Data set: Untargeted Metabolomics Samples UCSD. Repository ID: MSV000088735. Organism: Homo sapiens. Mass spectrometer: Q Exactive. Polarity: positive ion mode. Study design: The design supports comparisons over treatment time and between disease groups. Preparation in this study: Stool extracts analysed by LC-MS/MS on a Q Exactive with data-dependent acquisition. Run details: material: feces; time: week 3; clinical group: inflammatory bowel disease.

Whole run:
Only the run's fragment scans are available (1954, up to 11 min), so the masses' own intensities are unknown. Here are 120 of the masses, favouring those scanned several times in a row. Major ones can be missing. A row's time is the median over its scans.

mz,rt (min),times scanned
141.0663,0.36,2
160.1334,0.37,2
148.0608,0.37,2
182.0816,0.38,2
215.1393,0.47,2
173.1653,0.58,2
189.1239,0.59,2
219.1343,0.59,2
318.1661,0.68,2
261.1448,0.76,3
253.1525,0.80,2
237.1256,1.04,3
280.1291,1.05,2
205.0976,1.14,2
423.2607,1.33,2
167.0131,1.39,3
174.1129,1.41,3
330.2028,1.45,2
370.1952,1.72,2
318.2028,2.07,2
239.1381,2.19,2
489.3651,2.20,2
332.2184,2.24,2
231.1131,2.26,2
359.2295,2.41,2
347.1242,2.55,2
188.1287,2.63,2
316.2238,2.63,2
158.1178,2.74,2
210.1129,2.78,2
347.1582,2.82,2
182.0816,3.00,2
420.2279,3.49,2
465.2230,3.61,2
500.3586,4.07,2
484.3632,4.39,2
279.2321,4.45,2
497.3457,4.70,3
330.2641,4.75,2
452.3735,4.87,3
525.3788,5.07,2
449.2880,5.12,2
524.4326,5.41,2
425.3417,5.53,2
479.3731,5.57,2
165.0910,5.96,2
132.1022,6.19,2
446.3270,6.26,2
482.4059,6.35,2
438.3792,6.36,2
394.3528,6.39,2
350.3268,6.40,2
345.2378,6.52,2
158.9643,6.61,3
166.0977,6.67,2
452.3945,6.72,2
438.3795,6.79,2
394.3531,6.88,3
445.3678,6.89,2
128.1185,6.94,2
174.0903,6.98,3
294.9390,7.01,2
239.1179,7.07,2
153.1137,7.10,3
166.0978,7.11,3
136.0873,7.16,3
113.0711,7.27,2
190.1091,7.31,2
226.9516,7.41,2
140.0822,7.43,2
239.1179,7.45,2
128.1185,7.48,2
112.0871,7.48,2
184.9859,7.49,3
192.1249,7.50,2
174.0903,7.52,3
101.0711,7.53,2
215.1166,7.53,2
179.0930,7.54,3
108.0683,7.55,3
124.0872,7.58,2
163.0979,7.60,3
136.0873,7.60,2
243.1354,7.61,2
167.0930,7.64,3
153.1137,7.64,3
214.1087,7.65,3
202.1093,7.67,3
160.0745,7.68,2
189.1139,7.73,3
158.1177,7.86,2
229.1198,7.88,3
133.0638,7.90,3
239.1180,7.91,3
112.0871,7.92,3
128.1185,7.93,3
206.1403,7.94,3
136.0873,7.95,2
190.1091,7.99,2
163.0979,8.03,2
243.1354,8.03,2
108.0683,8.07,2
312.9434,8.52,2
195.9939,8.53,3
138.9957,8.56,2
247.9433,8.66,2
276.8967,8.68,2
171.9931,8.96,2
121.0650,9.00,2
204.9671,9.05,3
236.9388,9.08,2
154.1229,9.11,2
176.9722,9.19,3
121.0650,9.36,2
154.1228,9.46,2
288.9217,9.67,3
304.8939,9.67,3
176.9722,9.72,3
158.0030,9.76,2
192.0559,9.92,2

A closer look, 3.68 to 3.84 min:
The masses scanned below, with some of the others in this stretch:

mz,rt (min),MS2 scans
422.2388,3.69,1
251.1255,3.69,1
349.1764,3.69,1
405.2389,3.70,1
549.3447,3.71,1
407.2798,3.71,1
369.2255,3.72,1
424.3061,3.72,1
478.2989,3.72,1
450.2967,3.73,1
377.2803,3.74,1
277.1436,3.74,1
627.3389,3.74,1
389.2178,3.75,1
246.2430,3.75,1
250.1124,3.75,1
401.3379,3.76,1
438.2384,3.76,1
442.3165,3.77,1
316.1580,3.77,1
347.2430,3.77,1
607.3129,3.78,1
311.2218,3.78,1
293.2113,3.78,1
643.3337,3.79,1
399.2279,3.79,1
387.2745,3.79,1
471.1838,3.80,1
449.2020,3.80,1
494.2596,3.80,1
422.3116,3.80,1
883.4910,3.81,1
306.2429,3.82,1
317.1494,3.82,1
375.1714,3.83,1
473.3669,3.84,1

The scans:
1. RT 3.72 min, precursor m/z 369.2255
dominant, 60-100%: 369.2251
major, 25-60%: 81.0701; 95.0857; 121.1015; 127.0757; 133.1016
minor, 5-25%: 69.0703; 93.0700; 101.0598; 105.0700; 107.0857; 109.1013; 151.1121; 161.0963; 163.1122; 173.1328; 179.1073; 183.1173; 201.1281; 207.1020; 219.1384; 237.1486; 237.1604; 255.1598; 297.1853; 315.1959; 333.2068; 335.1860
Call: Tentatively the lipid FA 18:1;O4 (C18H34O6, [M+Na]+). Another ion of the same compound would help confirm this.
Peak assignments:
  369.2251 = precursor
  255.1598 = C14H23O4+
  201.1281 = C14H17O+
  183.1173 = C14H15+
  179.1073 = C11H15O2+
  173.1328 = C13H17+
  163.1122 = C11H15O+
  161.0963 = C11H13O+
  151.1121 = C10H15O+
  133.1016 = C10H13+
  127.0757 = C7H11O2+
  121.1015 = C9H13+
  109.1013 = C8H13+
  107.0857 = C8H11+
  105.0700 = C8H9+
  101.0598 = C5H9O2+
  95.0857 = C7H11+
  93.0700 = C7H9+
  81.0701 = C6H9+
  69.0703 = C5H9+

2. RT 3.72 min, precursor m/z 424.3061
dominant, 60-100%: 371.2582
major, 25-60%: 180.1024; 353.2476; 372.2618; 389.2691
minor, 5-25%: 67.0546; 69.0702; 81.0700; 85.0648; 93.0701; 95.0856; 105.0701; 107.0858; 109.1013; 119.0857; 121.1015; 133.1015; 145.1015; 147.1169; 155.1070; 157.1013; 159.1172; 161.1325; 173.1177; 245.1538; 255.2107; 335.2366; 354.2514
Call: Composition C24H42NO5+; not identified further.
Peak assignments:
  389.2691 = C24H37O4+
  371.2582 = C24H35O3+
  353.2476 = C24H33O2+
  335.2366 = C24H31O+
  180.1024 = C10H14NO2+
  173.1177 = C9H17O3+
  161.1325 = C12H17+
  159.1172 = C12H15+
  157.1013 = C12H13+
  155.1070 = C9H15O2+
  147.1169 = C11H15+
  145.1015 = C11H13+
  133.1015 = C10H13+
  121.1015 = C9H13+
  119.0857 = C9H11+
  109.1013 = C8H13+
  107.0858 = C8H11+
  105.0701 = C8H9+
  95.0856 = C7H11+
  93.0701 = C7H9+
  85.0648 = C5H9O+
  81.0700 = C6H9+
  69.0702 = C5H9+
  67.0546 = C5H7+

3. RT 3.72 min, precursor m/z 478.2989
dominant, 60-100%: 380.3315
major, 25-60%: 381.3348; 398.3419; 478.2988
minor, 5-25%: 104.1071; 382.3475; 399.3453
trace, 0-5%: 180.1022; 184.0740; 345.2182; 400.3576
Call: Ion formula probably C27H44NO4S+. Likely class: Steroids and steroid derivatives.
Peak assignments:
  478.2988 = precursor
  398.3419 = C27H44NO+
  382.3475 = C27H44N+
  380.3315 = C27H42N+
  104.1071 = C5H14NO+

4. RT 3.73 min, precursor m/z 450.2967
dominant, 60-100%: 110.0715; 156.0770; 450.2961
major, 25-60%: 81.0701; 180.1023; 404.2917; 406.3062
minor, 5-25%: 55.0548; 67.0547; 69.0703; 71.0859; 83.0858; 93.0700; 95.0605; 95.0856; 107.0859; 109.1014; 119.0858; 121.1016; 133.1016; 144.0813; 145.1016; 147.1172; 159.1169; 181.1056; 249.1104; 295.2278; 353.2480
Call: Ion formula probably C24H40N3O5+.
Peak assignments:
  450.2961 = precursor
  406.3062 = C23H40N3O3+
  404.2917 = C23H38N3O3+
  353.2480 = C22H31N3O+•
  295.2278 = C18H31O3+
  249.1104 = C12H15N3O3+•
  180.1023 = C10H14NO2+
  159.1169 = C12H15+
  156.0770 = C6H10N3O2+
  147.1172 = C11H15+
  145.1016 = C11H13+
  144.0813 = C10H10N+
  133.1016 = C10H13+
  121.1016 = C9H13+
  119.0858 = C9H11+
  110.0715 = C5H8N3+
  109.1014 = C8H13+
  107.0859 = C8H11+
  95.0856 = C7H11+
  95.0605 = C5H7N2+
  93.0700 = C7H9+
  83.0858 = C6H11+
  81.0701 = C6H9+
  71.0859 = C5H11+
  69.0703 = C5H9+
  67.0547 = C5H7+
  55.0548 = C4H7+

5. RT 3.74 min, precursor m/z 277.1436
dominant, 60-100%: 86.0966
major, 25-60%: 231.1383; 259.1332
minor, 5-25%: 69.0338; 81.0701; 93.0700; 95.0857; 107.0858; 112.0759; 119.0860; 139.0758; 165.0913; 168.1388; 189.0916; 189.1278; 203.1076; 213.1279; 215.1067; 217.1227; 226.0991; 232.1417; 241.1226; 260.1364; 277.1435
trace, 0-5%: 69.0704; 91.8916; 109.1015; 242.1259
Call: Precursor loses H2O to 259.1332, 2 H2O to 241.1226, CH2O2 to 231.1383, C2H4O2 to 217.1227. Small ions: 168.1388 C10H18NO+, 139.0758 C8H11O2+, 119.0860 C9H11+, 112.0759 C6H10NO+, 107.0858 C8H11+, 95.0857 C7H11+, 93.0700 C7H9+, 86.0966 C5H12N+, 81.0701 C6H9+, 69.0338 C4H5O+. Often a marker: 86.0966 (leucine or isoleucine immonium); isomers are possible.

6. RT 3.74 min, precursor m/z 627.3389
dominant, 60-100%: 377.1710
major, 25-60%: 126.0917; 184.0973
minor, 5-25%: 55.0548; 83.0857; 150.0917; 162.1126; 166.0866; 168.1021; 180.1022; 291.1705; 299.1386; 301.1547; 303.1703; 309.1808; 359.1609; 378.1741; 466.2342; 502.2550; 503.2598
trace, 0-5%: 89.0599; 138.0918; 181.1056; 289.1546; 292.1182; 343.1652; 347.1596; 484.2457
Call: Likely formula C33H46N4O8 ([M+H]+, ion C33H47N4O8+). Likely class: Tetrapyrroles and derivatives.
Peak assignments:
  502.2550 = C26H36N3O7+
  484.2457 = C26H34N3O6+
  466.2342 = C26H32N3O5+
  377.1710 = C19H25N2O6+
  359.1609 = C19H23N2O5+
  343.1652 = C19H23N2O4+
  309.1808 = C16H25N2O4+
  303.1703 = C17H23N2O3+
  301.1547 = C17H21N2O3+
  299.1386 = C17H19N2O3+
  292.1182 = C15H18NO5+
  291.1705 = C16H23N2O3+
  289.1546 = C16H21N2O3+
  184.0973 = C9H14NO3+
  180.1022 = C10H14NO2+
  168.1021 = C9H14NO2+
  166.0866 = C9H12NO2+
  162.1126 = C7H16NO3+
  150.0917 = C9H12NO+
  126.0917 = C7H12NO+
  83.0857 = C6H11+
  55.0548 = C4H7+

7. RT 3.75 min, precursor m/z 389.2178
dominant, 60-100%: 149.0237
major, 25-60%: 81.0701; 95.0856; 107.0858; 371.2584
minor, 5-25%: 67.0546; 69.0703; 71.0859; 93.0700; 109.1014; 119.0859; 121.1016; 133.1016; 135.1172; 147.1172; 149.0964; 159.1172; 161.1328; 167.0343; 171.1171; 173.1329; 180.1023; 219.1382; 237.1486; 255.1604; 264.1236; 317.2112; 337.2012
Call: Likely formula C19H32O8 ([M+H]+, ion C19H33O8+). This scan alone may not settle the call.
Peak assignments:
  255.1604 = C14H23O4+
  237.1486 = C14H21O3+
  173.1329 = C13H17+
  171.1171 = C13H15+
  167.0343 = C8H7O4+
  161.1328 = C12H17+
  159.1172 = C12H15+
  149.0964 = C10H13O+
  149.0237 = C8H5O3+
  147.1172 = C11H15+
  135.1172 = C10H15+
  133.1016 = C10H13+
  121.1016 = C9H13+
  119.0859 = C9H11+
  109.1014 = C8H13+
  107.0858 = C8H11+
  95.0856 = C7H11+
  93.0700 = C7H9+
  81.0701 = C6H9+
  71.0859 = C5H11+
  69.0703 = C5H9+
  67.0546 = C5H7+

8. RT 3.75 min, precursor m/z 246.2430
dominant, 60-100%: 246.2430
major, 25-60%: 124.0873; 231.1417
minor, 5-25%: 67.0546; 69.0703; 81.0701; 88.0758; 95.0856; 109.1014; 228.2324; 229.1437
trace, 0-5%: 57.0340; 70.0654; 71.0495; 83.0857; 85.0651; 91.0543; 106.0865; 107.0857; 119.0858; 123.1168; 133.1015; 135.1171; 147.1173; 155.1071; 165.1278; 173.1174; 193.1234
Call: Ion formula probably C14H32NO2+.

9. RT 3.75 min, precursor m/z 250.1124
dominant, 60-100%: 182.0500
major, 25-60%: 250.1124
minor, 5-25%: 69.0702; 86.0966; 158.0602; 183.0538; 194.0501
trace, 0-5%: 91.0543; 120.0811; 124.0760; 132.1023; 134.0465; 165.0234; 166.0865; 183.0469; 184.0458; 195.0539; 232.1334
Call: [M+H]+ of C11H15N5S; best candidate, uncertain: N-(3-methylbut-2-enyl)-2-methylsulfanyl-7H-purin-6-amine, CSc1nc(NCC=C(C)C)c2[nH]cnc2n1.
Chance of each structure for C11H15N5S [M+H]+:
  N-(3-methylbut-2-enyl)-2-methylsulfanyl-7H-purin-6-amine, CSc1nc(NCC=C(C)C)c2[nH]cnc2n1, p=0.60
  other, p=0.40
Peak assignments:
  250.1124 = precursor
  194.0501 = C7H8N5S+
  182.0500 = C6H8N5S+
  86.0966 = C5H12N+
  69.0702 = C5H9+

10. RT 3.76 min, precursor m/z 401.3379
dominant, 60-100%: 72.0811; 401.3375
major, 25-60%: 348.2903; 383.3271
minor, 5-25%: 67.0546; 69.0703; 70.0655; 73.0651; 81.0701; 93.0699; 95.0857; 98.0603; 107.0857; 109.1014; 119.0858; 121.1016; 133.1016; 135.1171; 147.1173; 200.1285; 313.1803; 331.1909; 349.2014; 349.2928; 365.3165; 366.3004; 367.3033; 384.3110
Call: Likely formula C22H44N2O4 ([M+H]+, ion C22H45N2O4+).
Peak assignments:
  401.3375 = precursor
  384.3110 = C22H42NO4+
  383.3271 = C22H43N2O3+
  366.3004 = C22H40NO3+
  365.3165 = C22H41N2O2+
  348.2903 = C22H38NO2+
  200.1285 = C10H18NO3+
  147.1173 = C11H15+
  135.1171 = C10H15+
  133.1016 = C10H13+
  121.1016 = C9H13+
  119.0858 = C9H11+
  109.1014 = C8H13+
  107.0857 = C8H11+
  98.0603 = C5H8NO+
  95.0857 = C7H11+
  93.0699 = C7H9+
  81.0701 = C6H9+
  73.0651 = C4H9O+
  72.0811 = C4H10N+
  70.0655 = C4H8N+
  69.0703 = C5H9+
  67.0546 = C5H7+

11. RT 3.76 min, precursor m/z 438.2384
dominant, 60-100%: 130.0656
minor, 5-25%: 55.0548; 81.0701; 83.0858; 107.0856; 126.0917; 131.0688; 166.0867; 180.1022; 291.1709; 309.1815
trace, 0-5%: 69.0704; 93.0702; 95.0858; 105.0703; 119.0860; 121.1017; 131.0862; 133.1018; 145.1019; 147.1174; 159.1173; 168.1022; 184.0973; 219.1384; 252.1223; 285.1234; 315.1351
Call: Likely formula C25H31N3O4 ([M+H]+, ion C25H32N3O4+).
Peak assignments:
  309.1815 = C16H25N2O4+
  291.1709 = C16H23N2O3+
  180.1022 = C10H14NO2+
  168.1022 = C9H14NO2+
  166.0867 = C9H12NO2+
  159.1173 = C12H15+
  147.1174 = C11H15+
  133.1018 = C10H13+
  130.0656 = C9H8N+
  126.0917 = C7H12NO+
  119.0860 = C9H11+
  107.0856 = C8H11+
  83.0858 = C6H11+
  81.0701 = C6H9+
  69.0704 = C5H9+
  55.0548 = C4H7+

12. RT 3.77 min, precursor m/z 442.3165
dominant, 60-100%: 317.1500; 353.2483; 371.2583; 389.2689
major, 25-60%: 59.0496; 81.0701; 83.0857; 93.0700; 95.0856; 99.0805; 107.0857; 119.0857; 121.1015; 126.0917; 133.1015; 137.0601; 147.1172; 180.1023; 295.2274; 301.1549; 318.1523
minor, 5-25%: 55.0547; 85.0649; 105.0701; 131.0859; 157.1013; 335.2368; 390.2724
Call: Composition C24H44NO6+; not identified further. Likely class: Steroids and steroid derivatives.
Peak assignments:
  389.2689 = C24H37O4+
  371.2583 = C24H35O3+
  353.2483 = C24H33O2+
  295.2274 = C18H31O3+
  180.1023 = C10H14NO2+
  157.1013 = C12H13+
  147.1172 = C11H15+
  137.0601 = C8H9O2+
  133.1015 = C10H13+
  131.0859 = C10H11+
  121.1015 = C9H13+
  119.0857 = C9H11+
  107.0857 = C8H11+
  105.0701 = C8H9+
  99.0805 = C6H11O+
  95.0856 = C7H11+
  93.0700 = C7H9+
  85.0649 = C5H9O+
  83.0857 = C6H11+
  81.0701 = C6H9+
  59.0496 = C3H7O+
  55.0547 = C4H7+

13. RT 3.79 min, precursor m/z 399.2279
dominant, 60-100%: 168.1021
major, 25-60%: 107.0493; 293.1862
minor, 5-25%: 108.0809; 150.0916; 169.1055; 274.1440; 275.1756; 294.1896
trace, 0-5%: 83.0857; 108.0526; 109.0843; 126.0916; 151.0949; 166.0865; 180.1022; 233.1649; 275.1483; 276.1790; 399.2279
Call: Likely formula C23H30N2O4 ([M+H]+, ion C23H31N2O4+).
Peak assignments:
  399.2279 = precursor
  293.1862 = C16H25N2O3+
  275.1756 = C16H23N2O2+
  274.1440 = C16H20NO3+
  168.1021 = C9H14NO2+
  150.0916 = C9H12NO+
  108.0809 = C7H10N+
  107.0493 = C7H7O+

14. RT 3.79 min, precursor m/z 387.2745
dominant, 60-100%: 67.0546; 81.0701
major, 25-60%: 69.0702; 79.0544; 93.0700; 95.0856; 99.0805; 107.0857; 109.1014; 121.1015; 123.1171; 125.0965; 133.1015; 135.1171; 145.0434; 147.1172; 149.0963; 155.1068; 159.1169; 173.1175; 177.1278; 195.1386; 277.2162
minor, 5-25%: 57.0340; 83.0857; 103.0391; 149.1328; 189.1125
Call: Likely formula C21H38O6 ([M+H]+, ion C21H39O6+).
Peak assignments:
  277.2162 = C18H29O2+
  195.1386 = C12H19O2+
  189.1125 = C9H17O4+
  177.1278 = C12H17O+
  173.1175 = C9H17O3+
  159.1169 = C12H15+
  155.1068 = C9H15O2+
  149.1328 = C11H17+
  149.0963 = C10H13O+
  147.1172 = C11H15+
  135.1171 = C10H15+
  133.1015 = C10H13+
  125.0965 = C8H13O+
  123.1171 = C9H15+
  121.1015 = C9H13+
  109.1014 = C8H13+
  107.0857 = C8H11+
  103.0391 = C4H7O3+
  99.0805 = C6H11O+
  95.0856 = C7H11+
  93.0700 = C7H9+
  83.0857 = C6H11+
  81.0701 = C6H9+
  79.0544 = C6H7+
  69.0702 = C5H9+
  67.0546 = C5H7+
  57.0340 = C3H5O+

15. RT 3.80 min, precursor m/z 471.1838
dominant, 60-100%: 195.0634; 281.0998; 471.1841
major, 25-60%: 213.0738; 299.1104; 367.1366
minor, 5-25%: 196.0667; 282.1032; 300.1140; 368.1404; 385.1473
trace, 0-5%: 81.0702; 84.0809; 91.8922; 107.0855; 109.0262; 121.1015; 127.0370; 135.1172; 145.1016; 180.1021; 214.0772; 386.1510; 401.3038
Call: Likely CC(O)CC(=O)OC(C)CC(=O)OC(C)CC(=O)OC(C)CC(=O)OC(C)CC(=O)O (C20H32O11, [M+Na]+). Likely class: Carboxylic acids and derivatives.
Chance of each structure for C20H32O11 [M+Na]+:
  CC(O)CC(=O)OC(C)CC(=O)OC(C)CC(=O)OC(C)CC(=O)OC(C)CC(=O)O, p=0.78
  other, p=0.22
Peak assignments:
  471.1841 = precursor
  385.1473 = C16H26NaO9+
  367.1366 = C16H24NaO8+
  299.1104 = C12H20NaO7+
  281.0998 = C12H18NaO6+
  213.0738 = C8H14NaO5+
  195.0634 = C8H12NaO4+
  127.0370 = C4H8NaO3+

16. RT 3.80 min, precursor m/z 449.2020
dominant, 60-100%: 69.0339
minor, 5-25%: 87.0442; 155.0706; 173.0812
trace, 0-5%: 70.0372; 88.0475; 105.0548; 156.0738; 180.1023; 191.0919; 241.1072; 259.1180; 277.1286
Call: Elutes with scan 15, and together they fit one molecule, C20H32O11, as [M+Na]+ there and [M+H]+ here. The ion is then C20H33O11+.
Peak assignments:
  173.0812 = C8H13O4+
  155.0706 = C8H11O3+
  87.0442 = C4H7O2+
  69.0339 = C4H5O+

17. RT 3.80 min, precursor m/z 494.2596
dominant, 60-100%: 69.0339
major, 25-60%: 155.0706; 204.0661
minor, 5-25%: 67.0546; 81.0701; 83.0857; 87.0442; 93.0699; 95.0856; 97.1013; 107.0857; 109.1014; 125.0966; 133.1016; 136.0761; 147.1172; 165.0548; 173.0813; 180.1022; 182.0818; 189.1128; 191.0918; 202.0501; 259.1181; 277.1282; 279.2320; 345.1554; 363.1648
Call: Ion formula probably C22H40NO11+.
Peak assignments:
  363.1648 = C16H27O9+
  345.1554 = C16H25O8+
  279.2320 = C18H31O2+
  277.1282 = C12H21O7+
  259.1181 = C12H19O6+
  204.0661 = C11H10NO3+
  202.0501 = C11H8NO3+
  191.0918 = C8H15O5+
  189.1128 = C9H17O4+
  182.0818 = C9H12NO3+
  180.1022 = C10H14NO2+
  173.0813 = C8H13O4+
  165.0548 = C9H9O3+
  155.0706 = C8H11O3+
  147.1172 = C11H15+
  136.0761 = C8H10NO+
  133.1016 = C10H13+
  125.0966 = C8H13O+
  109.1014 = C8H13+
  107.0857 = C8H11+
  97.1013 = C7H13+
  95.0856 = C7H11+
  93.0699 = C7H9+
  87.0442 = C4H7O2+
  83.0857 = C6H11+
  81.0701 = C6H9+
  69.0339 = C4H5O+
  67.0546 = C5H7+

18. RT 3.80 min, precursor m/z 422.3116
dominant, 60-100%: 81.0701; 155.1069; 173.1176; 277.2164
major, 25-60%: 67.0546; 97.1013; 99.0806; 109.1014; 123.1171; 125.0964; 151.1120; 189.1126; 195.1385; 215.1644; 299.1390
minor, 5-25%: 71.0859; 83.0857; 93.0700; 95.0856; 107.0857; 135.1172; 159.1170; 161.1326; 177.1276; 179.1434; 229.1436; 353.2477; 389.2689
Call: Likely the lipid MG 18:1;O3 (C21H40O7, [M+NH4]+).
Peak assignments:
  277.2164 = C18H29O2+
  229.1436 = C12H21O4+
  215.1644 = C12H23O3+
  195.1385 = C12H19O2+
  189.1126 = C9H17O4+
  179.1434 = C12H19O+
  177.1276 = C12H17O+
  173.1176 = C9H17O3+
  161.1326 = C12H17+
  159.1170 = C12H15+
  155.1069 = C9H15O2+
  151.1120 = C10H15O+
  135.1172 = C10H15+
  125.0964 = C8H13O+
  123.1171 = C9H15+
  109.1014 = C8H13+
  107.0857 = C8H11+
  99.0806 = C6H11O+
  97.1013 = C7H13+
  95.0856 = C7H11+
  93.0700 = C7H9+
  83.0857 = C6H11+
  81.0701 = C6H9+
  71.0859 = C5H11+
  67.0546 = C5H7+

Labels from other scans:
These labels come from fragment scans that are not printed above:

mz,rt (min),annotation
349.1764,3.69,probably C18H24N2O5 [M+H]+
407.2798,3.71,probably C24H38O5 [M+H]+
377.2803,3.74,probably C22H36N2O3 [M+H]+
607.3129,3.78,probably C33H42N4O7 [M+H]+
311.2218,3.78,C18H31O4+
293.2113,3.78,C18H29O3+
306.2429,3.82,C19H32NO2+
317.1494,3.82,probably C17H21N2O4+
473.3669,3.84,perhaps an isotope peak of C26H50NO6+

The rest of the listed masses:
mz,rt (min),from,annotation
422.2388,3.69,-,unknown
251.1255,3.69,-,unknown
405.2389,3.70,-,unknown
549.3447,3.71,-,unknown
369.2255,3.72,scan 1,"tentatively FA 18:1;O4, C18H34O6 [M+Na]+"
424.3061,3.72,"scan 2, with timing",probably [M+NH4]+ of the molecule that gives 407.2798 (C24H38O5)
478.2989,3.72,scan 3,tentatively C27H44NO4S+
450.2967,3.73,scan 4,tentatively C24H40N3O5+
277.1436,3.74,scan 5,unknown
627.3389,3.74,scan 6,probably C33H46N4O8 [M+H]+
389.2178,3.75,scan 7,probably C19H32O8 [M+H]+
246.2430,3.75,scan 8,tentatively C14H32NO2+
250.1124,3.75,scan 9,"tentatively N-(3-methylbut-2-enyl)-2-methylsulfanyl-7H-purin-6-amine, C11H15N5S [M+H]+"
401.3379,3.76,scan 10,probably C22H44N2O4 [M+H]+
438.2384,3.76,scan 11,probably C25H31N3O4 [M+H]+
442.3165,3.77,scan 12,C24H44NO6+
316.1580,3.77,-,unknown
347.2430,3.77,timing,probably [M+H]+ of the molecule that gives 369.2255 (tentatively FA 18:1;O4)
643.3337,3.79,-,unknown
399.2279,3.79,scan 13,probably C23H30N2O4 [M+H]+
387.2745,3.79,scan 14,probably C21H38O6 [M+H]+
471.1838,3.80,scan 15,"likely CC(O)CC(=O)OC(C)CC(=O)OC(C)CC(=O)OC(C)CC(=O)OC(C)CC(=O)O, C20H32O11 [M+Na]+"
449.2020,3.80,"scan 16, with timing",probably [M+H]+ of the molecule that gives 471.1838 (C20H32O11)
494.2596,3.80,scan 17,tentatively C22H40NO11+
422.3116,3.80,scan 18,"likely MG 18:1;O3, C21H40O7 [M+NH4]+"
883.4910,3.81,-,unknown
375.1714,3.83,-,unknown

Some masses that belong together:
- At 3.71 min, 2 masses probably come from one molecule, C24H38O5: 407.2798 [M+H]+ and 424.3061 [M+NH4]+.
- At 3.72 min, 2 masses probably come from one molecule, tentatively FA 18:1;O4 (C18H34O6): 369.2255 [M+Na]+ and 347.2430 [M+H]+.
- At 3.80 min, 2 masses probably come from one molecule, likely CC(O)CC(=O)OC(C)CC(=O)OC(C)CC(=O)OC(C)CC(=O)OC(C)CC(=O)O (C20H32O11): 471.1838 [M+Na]+ and 449.2020 [M+H]+.